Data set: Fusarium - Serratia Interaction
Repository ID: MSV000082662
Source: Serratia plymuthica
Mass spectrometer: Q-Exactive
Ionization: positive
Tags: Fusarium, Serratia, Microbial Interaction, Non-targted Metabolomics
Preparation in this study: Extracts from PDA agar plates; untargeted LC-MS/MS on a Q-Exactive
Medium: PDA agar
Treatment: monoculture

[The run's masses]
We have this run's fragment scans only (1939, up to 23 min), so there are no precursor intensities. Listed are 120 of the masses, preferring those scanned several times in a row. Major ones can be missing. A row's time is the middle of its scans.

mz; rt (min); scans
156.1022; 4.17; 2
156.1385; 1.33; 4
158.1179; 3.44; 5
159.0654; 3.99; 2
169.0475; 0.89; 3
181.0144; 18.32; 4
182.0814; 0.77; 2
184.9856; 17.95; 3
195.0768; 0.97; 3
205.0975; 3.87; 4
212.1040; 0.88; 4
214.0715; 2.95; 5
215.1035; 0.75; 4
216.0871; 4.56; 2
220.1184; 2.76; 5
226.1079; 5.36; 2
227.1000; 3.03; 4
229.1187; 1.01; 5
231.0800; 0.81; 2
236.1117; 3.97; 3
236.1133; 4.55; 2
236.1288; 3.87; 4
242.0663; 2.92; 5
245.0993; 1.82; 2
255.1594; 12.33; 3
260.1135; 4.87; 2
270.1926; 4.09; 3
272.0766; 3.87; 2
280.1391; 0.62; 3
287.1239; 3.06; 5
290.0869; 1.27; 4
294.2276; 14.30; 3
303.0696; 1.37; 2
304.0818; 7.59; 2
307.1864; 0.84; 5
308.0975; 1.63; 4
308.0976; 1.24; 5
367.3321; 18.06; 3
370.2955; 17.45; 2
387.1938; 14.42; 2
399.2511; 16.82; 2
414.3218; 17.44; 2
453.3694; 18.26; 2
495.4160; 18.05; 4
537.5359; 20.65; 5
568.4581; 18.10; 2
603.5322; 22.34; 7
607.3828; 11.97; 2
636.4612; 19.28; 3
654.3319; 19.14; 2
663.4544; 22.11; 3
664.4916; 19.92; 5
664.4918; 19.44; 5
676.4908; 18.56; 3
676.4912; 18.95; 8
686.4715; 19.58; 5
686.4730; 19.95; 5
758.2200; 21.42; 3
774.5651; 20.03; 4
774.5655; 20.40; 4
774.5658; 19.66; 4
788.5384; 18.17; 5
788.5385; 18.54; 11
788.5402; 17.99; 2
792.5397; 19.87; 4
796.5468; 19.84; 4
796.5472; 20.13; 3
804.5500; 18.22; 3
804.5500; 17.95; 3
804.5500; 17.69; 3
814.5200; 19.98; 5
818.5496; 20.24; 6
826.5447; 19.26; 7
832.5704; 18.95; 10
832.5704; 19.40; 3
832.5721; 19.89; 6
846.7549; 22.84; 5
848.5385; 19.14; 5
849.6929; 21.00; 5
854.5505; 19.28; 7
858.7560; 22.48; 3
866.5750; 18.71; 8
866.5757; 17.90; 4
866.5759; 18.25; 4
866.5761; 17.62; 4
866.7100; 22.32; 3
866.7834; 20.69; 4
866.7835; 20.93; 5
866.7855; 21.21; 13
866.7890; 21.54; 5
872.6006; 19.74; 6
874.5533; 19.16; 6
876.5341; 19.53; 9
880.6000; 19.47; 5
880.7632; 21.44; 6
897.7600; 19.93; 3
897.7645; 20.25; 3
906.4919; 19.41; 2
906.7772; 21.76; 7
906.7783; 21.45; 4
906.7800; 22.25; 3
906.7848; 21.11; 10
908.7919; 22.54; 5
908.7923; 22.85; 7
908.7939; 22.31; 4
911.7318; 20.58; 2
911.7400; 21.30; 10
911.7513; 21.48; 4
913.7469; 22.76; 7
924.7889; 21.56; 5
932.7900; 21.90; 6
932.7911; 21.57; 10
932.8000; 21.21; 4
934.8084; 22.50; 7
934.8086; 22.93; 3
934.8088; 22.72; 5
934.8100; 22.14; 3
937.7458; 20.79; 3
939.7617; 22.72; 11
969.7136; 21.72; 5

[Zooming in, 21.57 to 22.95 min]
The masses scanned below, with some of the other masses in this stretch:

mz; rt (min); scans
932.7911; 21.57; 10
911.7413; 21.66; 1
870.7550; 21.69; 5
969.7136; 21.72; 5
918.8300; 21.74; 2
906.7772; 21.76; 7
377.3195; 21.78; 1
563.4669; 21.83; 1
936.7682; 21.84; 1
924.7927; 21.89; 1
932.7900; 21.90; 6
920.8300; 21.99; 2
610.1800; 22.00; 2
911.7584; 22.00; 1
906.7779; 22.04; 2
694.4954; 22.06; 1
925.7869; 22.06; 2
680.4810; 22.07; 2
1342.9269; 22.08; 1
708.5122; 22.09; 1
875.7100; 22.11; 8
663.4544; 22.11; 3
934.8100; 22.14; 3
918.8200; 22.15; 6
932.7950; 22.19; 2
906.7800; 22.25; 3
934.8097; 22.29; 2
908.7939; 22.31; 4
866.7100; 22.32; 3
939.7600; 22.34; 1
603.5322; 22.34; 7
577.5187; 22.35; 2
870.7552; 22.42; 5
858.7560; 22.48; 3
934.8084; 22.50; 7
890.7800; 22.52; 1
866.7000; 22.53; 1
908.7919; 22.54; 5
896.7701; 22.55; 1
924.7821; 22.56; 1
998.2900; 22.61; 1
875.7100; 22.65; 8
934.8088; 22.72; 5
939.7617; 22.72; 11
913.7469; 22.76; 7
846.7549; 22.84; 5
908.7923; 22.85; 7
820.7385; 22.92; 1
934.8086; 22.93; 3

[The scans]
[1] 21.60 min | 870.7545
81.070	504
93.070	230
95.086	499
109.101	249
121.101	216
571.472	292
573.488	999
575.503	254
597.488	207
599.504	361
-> Level 3: TG 52:5 | C55H96O6 | [M+NH4]+.
Peak formulas, by exact mass: 81.070 = C6H9+; 93.070 = C7H9+; 95.086 = C7H11+; 109.101 = C8H13+; 121.101 = C9H13+; 571.472 = C37H63O4+; 573.488 = C37H65O4+; 575.503 = C37H67O4+; 597.488 = C39H65O4+; 599.504 = C39H67O4+

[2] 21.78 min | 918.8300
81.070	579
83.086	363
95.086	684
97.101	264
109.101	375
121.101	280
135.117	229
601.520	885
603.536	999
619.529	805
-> By mass alone: 135.117 C10H15+, 121.101 C9H13+, 109.101 C8H13+, 97.101 C7H13+, 95.086 C7H11+, 83.086 C6H11+, 81.070 C6H9+.

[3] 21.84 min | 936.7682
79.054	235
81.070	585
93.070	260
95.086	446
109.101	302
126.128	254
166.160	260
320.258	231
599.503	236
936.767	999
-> Ion formula probably C57H103NNaO7+. Another ion of the same compound would help confirm this. Estimated probability 0.73.
Peak formulas, by exact mass: 79.054 = C6H7+; 81.070 = C6H9+; 93.070 = C7H9+; 95.086 = C7H11+; 109.101 = C8H13+; 126.128 = C8H16N+; 166.160 = C11H20N+; 936.767 = C57H103NNaO7+ precursor

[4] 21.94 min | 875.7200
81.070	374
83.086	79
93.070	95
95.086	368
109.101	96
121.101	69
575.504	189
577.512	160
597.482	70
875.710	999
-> By mass alone: 121.101 C9H13+, 109.101 C8H13+, 95.086 C7H11+, 93.070 C7H9+, 83.086 C6H11+, 81.070 C6H9+.

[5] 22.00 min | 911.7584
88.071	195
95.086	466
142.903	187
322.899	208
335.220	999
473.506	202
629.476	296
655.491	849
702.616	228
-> Ion formula probably C57H100NO7+. What was isolated is the M+1 isotope of that ion. Estimated probability 0.63.

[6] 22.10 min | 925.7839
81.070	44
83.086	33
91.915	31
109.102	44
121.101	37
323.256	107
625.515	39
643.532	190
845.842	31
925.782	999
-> By mass alone: 121.101 C9H13+, 109.102 C8H13+, 83.086 C6H11+, 81.070 C6H9+.

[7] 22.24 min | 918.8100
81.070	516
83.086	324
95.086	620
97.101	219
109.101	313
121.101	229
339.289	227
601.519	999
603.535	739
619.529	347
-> Ion formula probably C57H108NO7+.
Peak formulas, by exact mass: 81.070 = C6H9+; 83.086 = C6H11+; 95.086 = C7H11+; 97.101 = C7H13+; 109.101 = C8H13+; 121.101 = C9H13+; 339.289 = C21H39O3+; 601.519 = C39H69O4+; 603.535 = C39H71O4+; 619.529 = C39H71O5+

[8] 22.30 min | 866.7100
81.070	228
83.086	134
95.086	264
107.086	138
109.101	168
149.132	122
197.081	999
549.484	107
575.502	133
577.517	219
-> By mass alone: 149.132 C11H17+, 109.101 C8H13+, 107.086 C8H11+, 95.086 C7H11+, 83.086 C6H11+, 81.070 C6H9+.

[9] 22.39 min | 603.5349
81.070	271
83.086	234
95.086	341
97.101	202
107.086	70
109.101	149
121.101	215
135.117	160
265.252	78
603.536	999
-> Composition C39H71O4+; not identified further. Estimated probability 1.00. Likely class: Glycerolipids.
Peak formulas, by exact mass: 81.070 = C6H9+; 83.086 = C6H11+; 95.086 = C7H11+; 97.101 = C7H13+; 107.086 = C8H11+; 109.101 = C8H13+; 121.101 = C9H13+; 135.117 = C10H15+; 265.252 = C18H33O+; 603.536 = C39H71O4+ precursor

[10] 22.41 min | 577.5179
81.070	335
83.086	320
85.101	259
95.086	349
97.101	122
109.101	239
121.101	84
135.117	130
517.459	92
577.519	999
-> Composition C37H69O4+; not identified further. Estimated probability 1.00. Likely class: Glycerolipids.
Peak formulas, by exact mass: 81.070 = C6H9+; 83.086 = C6H11+; 85.101 = C6H13+; 95.086 = C7H11+; 97.101 = C7H13+; 109.101 = C8H13+; 121.101 = C9H13+; 135.117 = C10H15+; 517.459 = C34H61O3+ (C3H8O lost); 577.519 = C37H69O4+ precursor

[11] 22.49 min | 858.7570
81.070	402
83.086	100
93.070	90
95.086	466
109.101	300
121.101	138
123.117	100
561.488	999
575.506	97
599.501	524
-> Level 3: TG 51:4 | C54H96O6 | [M+NH4]+.
Peak formulas, by exact mass: 81.070 = C6H9+; 83.086 = C6H11+; 93.070 = C7H9+; 95.086 = C7H11+; 109.101 = C8H13+; 121.101 = C9H13+; 123.117 = C9H15+; 561.488 = C36H65O4+; 575.506 = C37H67O4+; 599.501 = C39H67O4+

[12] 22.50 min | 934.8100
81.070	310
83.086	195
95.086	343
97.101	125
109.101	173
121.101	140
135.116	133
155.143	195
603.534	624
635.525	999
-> Likely formula C57H104O8 ([M+NH4]+, ion C57H108NO8+). Estimated probability 0.93. Likely class: Glycerolipids.
Structure candidates for C57H104O8 [M+NH4]+, most likely first: 13% CCCCCCCCC=CCCCCCCCC(=O)OCC(COC(=O)CCCCCCCOC(=O)CCCCCCCCC)OC(=O)CCCCCCCC=CCCCCCCCC (in silico); 87% not listed
Peak formulas, by exact mass: 81.070 = C6H9+; 83.086 = C6H11+; 95.086 = C7H11+; 97.101 = C7H13+; 109.101 = C8H13+; 121.101 = C9H13+; 135.116 = C10H15+; 155.143 = C10H19O+; 603.534 = C39H71O4+; 635.525 = C39H71O6+

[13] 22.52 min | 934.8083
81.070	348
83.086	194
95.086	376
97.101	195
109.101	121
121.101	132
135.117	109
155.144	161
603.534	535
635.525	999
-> Likely formula C57H104O8 ([M+NH4]+, ion C57H108NO8+). Estimated probability 0.93. Likely class: Glycerolipids.
Structure candidates for C57H104O8 [M+NH4]+, most likely first: 13% CCCCCCCCC=CCCCCCCCC(=O)OCC(COC(=O)CCCCCCCOC(=O)CCCCCCCCC)OC(=O)CCCCCCCC=CCCCCCCCC (in silico); 87% not listed
Peak formulas, by exact mass: 81.070 = C6H9+; 83.086 = C6H11+; 95.086 = C7H11+; 97.101 = C7H13+; 109.101 = C8H13+; 121.101 = C9H13+; 135.117 = C10H15+; 155.144 = C10H19O+; 603.534 = C39H71O4+; 635.525 = C39H71O6+

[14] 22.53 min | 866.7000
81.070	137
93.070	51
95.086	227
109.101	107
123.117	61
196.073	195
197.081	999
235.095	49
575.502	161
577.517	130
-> By mass alone: 123.117 C9H15+, 109.101 C8H13+, 95.086 C7H11+, 93.070 C7H9+, 81.070 C6H9+.

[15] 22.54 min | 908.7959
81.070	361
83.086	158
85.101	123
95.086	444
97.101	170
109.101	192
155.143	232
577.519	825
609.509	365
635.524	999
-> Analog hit: TG 51:1 | [M+NH4]+ | delta +43.9898 | +CO2. 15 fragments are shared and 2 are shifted. Ion C55H106NO8+, neutral C55H102O8. Suggests a carboxyl group added. The scaffold is a hypothesis.
Peak formulas, by exact mass: 81.070 = C6H9+; 83.086 = C6H11+; 85.101 = C6H13+; 95.086 = C7H11+; 97.101 = C7H13+; 109.101 = C8H13+; 577.519 = C37H69O4+; 609.509 = C37H69O6+; 635.524 = C39H71O6+

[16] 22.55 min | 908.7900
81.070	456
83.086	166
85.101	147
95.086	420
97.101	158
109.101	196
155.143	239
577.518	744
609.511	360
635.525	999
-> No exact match. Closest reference: TG 51:1 ([M+NH4]+ 864.8015), shifted by +43.9898 (+CO2). (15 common, 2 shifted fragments) So [M+NH4]+ of C55H102O8. The scaffold is a hypothesis.
Peak formulas, by exact mass: 81.070 = C6H9+; 83.086 = C6H11+; 85.101 = C6H13+; 95.086 = C7H11+; 97.101 = C7H13+; 109.101 = C8H13+; 577.518 = C37H69O4+; 609.511 = C37H69O6+; 635.525 = C39H71O6+

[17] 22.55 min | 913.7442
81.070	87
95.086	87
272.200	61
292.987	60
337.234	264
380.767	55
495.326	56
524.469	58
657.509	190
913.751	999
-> Ion formula probably C57H101O8+. Another ion of the same compound would help confirm this.

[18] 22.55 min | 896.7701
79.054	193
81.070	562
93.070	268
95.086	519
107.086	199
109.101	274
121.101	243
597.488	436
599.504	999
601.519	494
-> [M+NH4]+ of TG 54:6, C57H98O6 (rule-based lipid annotation).
Peak formulas, by exact mass: 79.054 = C6H7+; 81.070 = C6H9+; 93.070 = C7H9+; 95.086 = C7H11+; 107.086 = C8H11+; 109.101 = C8H13+; 121.101 = C9H13+; 597.488 = C39H65O4+; 599.504 = C39H67O4+; 601.519 = C39H69O4+

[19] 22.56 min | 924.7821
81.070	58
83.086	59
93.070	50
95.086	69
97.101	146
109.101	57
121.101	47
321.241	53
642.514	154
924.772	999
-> By mass alone: 121.101 C9H13+, 109.101 C8H13+, 97.101 C7H13+, 95.086 C7H11+, 93.070 C7H9+, 83.086 C6H11+, 81.070 C6H9+.

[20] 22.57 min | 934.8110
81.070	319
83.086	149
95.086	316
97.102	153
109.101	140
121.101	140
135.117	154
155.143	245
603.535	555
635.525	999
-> Likely formula C57H104O8 ([M+NH4]+, ion C57H108NO8+). Estimated probability 0.93. Likely class: Glycerolipids.
Structure candidates for C57H104O8 [M+NH4]+, most likely first: 13% CCCCCCCCC=CCCCCCCCC(=O)OCC(COC(=O)CCCCCCCOC(=O)CCCCCCCCC)OC(=O)CCCCCCCC=CCCCCCCCC (in silico); 87% not listed
Peak formulas, by exact mass: 81.070 = C6H9+; 83.086 = C6H11+; 95.086 = C7H11+; 97.102 = C7H13+; 109.101 = C8H13+; 121.101 = C9H13+; 135.117 = C10H15+; 155.143 = C10H19O+; 603.535 = C39H71O4+; 635.525 = C39H71O6+

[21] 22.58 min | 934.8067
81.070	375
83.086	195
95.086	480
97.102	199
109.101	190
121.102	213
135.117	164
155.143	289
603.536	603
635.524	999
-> Likely formula C57H104O8 ([M+NH4]+, ion C57H108NO8+). Estimated probability 0.93. Likely class: Glycerolipids.
Structure candidates for C57H104O8 [M+NH4]+, most likely first: 13% CCCCCCCCC=CCCCCCCCC(=O)OCC(COC(=O)CCCCCCCOC(=O)CCCCCCCCC)OC(=O)CCCCCCCC=CCCCCCCCC (in silico); 87% not listed
Peak formulas, by exact mass: 81.070 = C6H9+; 83.086 = C6H11+; 95.086 = C7H11+; 97.102 = C7H13+; 109.101 = C8H13+; 121.102 = C9H13+; 135.117 = C10H15+; 155.143 = C10H19O+; 603.536 = C39H71O4+; 635.524 = C39H71O6+

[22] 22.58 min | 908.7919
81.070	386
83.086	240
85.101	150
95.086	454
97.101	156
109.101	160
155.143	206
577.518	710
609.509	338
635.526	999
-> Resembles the [M+NH4]+ spectrum of TG 51:1 (m/z 864.8015); the precursor differs by +CO2. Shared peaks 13, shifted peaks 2. Formula C55H102O8, [M+NH4]+. The link is tentative.
Peak formulas, by exact mass: 81.070 = C6H9+; 83.086 = C6H11+; 85.101 = C6H13+; 95.086 = C7H11+; 97.101 = C7H13+; 109.101 = C8H13+; 577.518 = C37H69O4+; 609.509 = C37H69O6+; 635.526 = C39H71O6+

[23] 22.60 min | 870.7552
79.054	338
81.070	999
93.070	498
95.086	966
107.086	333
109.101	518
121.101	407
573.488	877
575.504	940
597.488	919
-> Lipid: TG 52:5 (C55H96O6, [M+NH4]+). Sum composition; the individual chains are not resolved.
Peak formulas, by exact mass: 79.054 = C6H7+; 81.070 = C6H9+; 93.070 = C7H9+; 95.086 = C7H11+; 107.086 = C8H11+; 109.101 = C8H13+; 121.101 = C9H13+; 573.488 = C37H65O4+; 575.504 = C37H67O4+; 597.488 = C39H65O4+

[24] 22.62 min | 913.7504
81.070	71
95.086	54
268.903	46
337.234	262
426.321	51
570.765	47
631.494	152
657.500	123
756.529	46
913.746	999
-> Ion formula probably C55H102NaO8+.
Peak formulas, by exact mass: 81.070 = C6H9+; 95.086 = C7H11+; 337.234 = C18H34NaO4+; 913.746 = C55H102NaO8+ precursor

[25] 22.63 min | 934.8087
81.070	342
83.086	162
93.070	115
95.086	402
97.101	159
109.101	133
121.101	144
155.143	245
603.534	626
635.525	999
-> Likely formula C57H104O8 ([M+NH4]+, ion C57H108NO8+). Estimated probability 0.93. Likely class: Glycerolipids.
Structure candidates for C57H104O8 [M+NH4]+, most likely first: 13% CCCCCCCCC=CCCCCCCCC(=O)OCC(COC(=O)CCCCCCCOC(=O)CCCCCCCCC)OC(=O)CCCCCCCC=CCCCCCCCC (in silico); 87% not listed
Peak formulas, by exact mass: 81.070 = C6H9+; 83.086 = C6H11+; 93.070 = C7H9+; 95.086 = C7H11+; 97.101 = C7H13+; 109.101 = C8H13+; 121.101 = C9H13+; 155.143 = C10H19O+; 603.534 = C39H71O4+; 635.525 = C39H71O6+

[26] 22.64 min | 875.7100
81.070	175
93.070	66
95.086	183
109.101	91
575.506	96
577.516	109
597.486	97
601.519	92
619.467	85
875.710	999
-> Likely formula C55H96O6 ([M+Na]+, ion C55H96NaO6+). Estimated probability 0.96. Likely class: Glycerolipids.
Peak formulas, by exact mass: 81.070 = C6H9+; 93.070 = C7H9+; 95.086 = C7H11+; 109.101 = C8H13+; 575.506 = C37H67O4+; 577.516 = C35H70NaO4+; 619.467 = C39H64NaO4+; 875.710 = C55H96NaO6+ precursor

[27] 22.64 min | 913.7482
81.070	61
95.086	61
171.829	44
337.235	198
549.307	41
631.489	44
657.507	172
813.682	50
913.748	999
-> Ion formula probably C55H102NaO8+.
Peak formulas, by exact mass: 81.070 = C6H9+; 95.086 = C7H11+; 337.235 = C18H34NaO4+; 631.489 = C37H68NaO6+; 657.507 = C39H70NaO6+; 913.748 = C55H102NaO8+ precursor

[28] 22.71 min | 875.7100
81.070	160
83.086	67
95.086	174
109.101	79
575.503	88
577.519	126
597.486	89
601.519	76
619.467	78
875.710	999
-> Likely formula C55H96O6 ([M+Na]+, ion C55H96NaO6+). Estimated probability 0.96. Likely class: Glycerolipids.
Peak formulas, by exact mass: 81.070 = C6H9+; 83.086 = C6H11+; 95.086 = C7H11+; 109.101 = C8H13+; 619.467 = C39H64NaO4+; 875.710 = C55H96NaO6+ precursor

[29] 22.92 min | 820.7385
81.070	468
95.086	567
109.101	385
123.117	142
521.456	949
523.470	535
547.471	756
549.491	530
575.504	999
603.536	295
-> [M+NH4]+ of TG 48:2, C51H94O6 (rule-based lipid annotation).
Peak formulas, by exact mass: 81.070 = C6H9+; 95.086 = C7H11+; 109.101 = C8H13+; 123.117 = C9H15+; 521.456 = C33H61O4+; 523.470 = C33H63O4+; 547.471 = C35H63O4+; 549.491 = C35H65O4+; 575.504 = C37H67O4+; 603.536 = C39H71O4+

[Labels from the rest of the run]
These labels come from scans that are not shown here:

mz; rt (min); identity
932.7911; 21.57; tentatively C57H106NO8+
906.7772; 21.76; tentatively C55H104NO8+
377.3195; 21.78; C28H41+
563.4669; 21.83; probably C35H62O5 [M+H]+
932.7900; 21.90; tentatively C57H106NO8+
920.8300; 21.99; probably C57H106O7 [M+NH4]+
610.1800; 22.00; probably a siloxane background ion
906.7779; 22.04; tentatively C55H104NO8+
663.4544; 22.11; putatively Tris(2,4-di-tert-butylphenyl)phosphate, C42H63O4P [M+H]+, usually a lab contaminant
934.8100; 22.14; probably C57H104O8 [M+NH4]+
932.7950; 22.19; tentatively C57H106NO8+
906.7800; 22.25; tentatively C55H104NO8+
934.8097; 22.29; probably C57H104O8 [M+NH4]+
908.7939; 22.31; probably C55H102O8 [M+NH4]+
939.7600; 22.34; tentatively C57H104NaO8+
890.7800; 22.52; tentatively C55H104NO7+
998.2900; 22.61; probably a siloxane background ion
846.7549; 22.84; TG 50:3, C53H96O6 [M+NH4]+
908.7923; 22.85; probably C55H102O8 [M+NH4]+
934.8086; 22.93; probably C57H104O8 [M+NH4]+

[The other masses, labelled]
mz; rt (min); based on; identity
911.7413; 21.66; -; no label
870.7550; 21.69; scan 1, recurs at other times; TG 52:5, C55H96O6 [M+NH4]+ (perhaps background, or a peak's tail)
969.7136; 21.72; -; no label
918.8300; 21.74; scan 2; no label
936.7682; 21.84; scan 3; tentatively C57H103NNaO7+
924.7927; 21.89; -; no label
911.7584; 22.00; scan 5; perhaps an isotope peak of C57H100NO7+
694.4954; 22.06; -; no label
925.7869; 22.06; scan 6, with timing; probably [M+Na]+ of the molecule that gives 920.8300 (C57H106O7)
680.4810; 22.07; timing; probably [M+NH4]+ of the molecule that gives 663.4544 (putatively Tris(2,4-di-tert-butylphenyl)phosphate), usually a lab contaminant
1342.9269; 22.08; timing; probably [2M+NH4]+ of the molecule that gives 663.4544 (putatively Tris(2,4-di-tert-butylphenyl)phosphate), usually a lab contaminant
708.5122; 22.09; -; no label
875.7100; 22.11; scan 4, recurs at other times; no label (perhaps background, or a peak's tail)
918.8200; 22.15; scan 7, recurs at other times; tentatively C57H108NO7+ (perhaps background, or a peak's tail)
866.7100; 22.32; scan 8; no label
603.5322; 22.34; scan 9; C39H71O4+
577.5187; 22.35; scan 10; C37H69O4+
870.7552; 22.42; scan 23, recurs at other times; TG 52:5, C55H96O6 [M+NH4]+ (perhaps background, or a peak's tail)
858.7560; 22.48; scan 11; TG 51:4, C54H96O6 [M+NH4]+
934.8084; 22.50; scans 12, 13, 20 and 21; probably C57H104O8 [M+NH4]+
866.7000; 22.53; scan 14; no label
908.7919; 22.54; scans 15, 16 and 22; probably C55H102O8 [M+NH4]+
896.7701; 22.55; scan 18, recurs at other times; TG 54:6, C57H98O6 [M+NH4]+ (perhaps background, or a peak's tail)
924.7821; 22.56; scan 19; no label
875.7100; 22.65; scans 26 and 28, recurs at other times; probably C55H96O6 [M+Na]+ (perhaps background, or a peak's tail)
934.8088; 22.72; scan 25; probably C57H104O8 [M+NH4]+
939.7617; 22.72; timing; probably [M+Na]+ of the molecule that gives 934.8088 (C57H104O8)
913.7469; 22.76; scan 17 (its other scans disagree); tentatively C57H101O8+
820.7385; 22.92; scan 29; TG 48:2, C51H94O6 [M+NH4]+

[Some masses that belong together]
- At 21.99 min, 2 masses probably come from one molecule, C57H106O7: 920.8300 [M+NH4]+ and 925.7869 [M+Na]+.
- At 22.11 min, 3 masses probably come from one molecule, putatively Tris(2,4-di-tert-butylphenyl)phosphate (C42H63O4P), usually a lab contaminant: 663.4544 [M+H]+, 680.4810 [M+NH4]+ and 1342.9269 [2M+NH4]+.
- At 22.72 min, 2 masses probably come from one molecule, C57H104O8: 934.8088 [M+NH4]+ and 939.7617 [M+Na]+.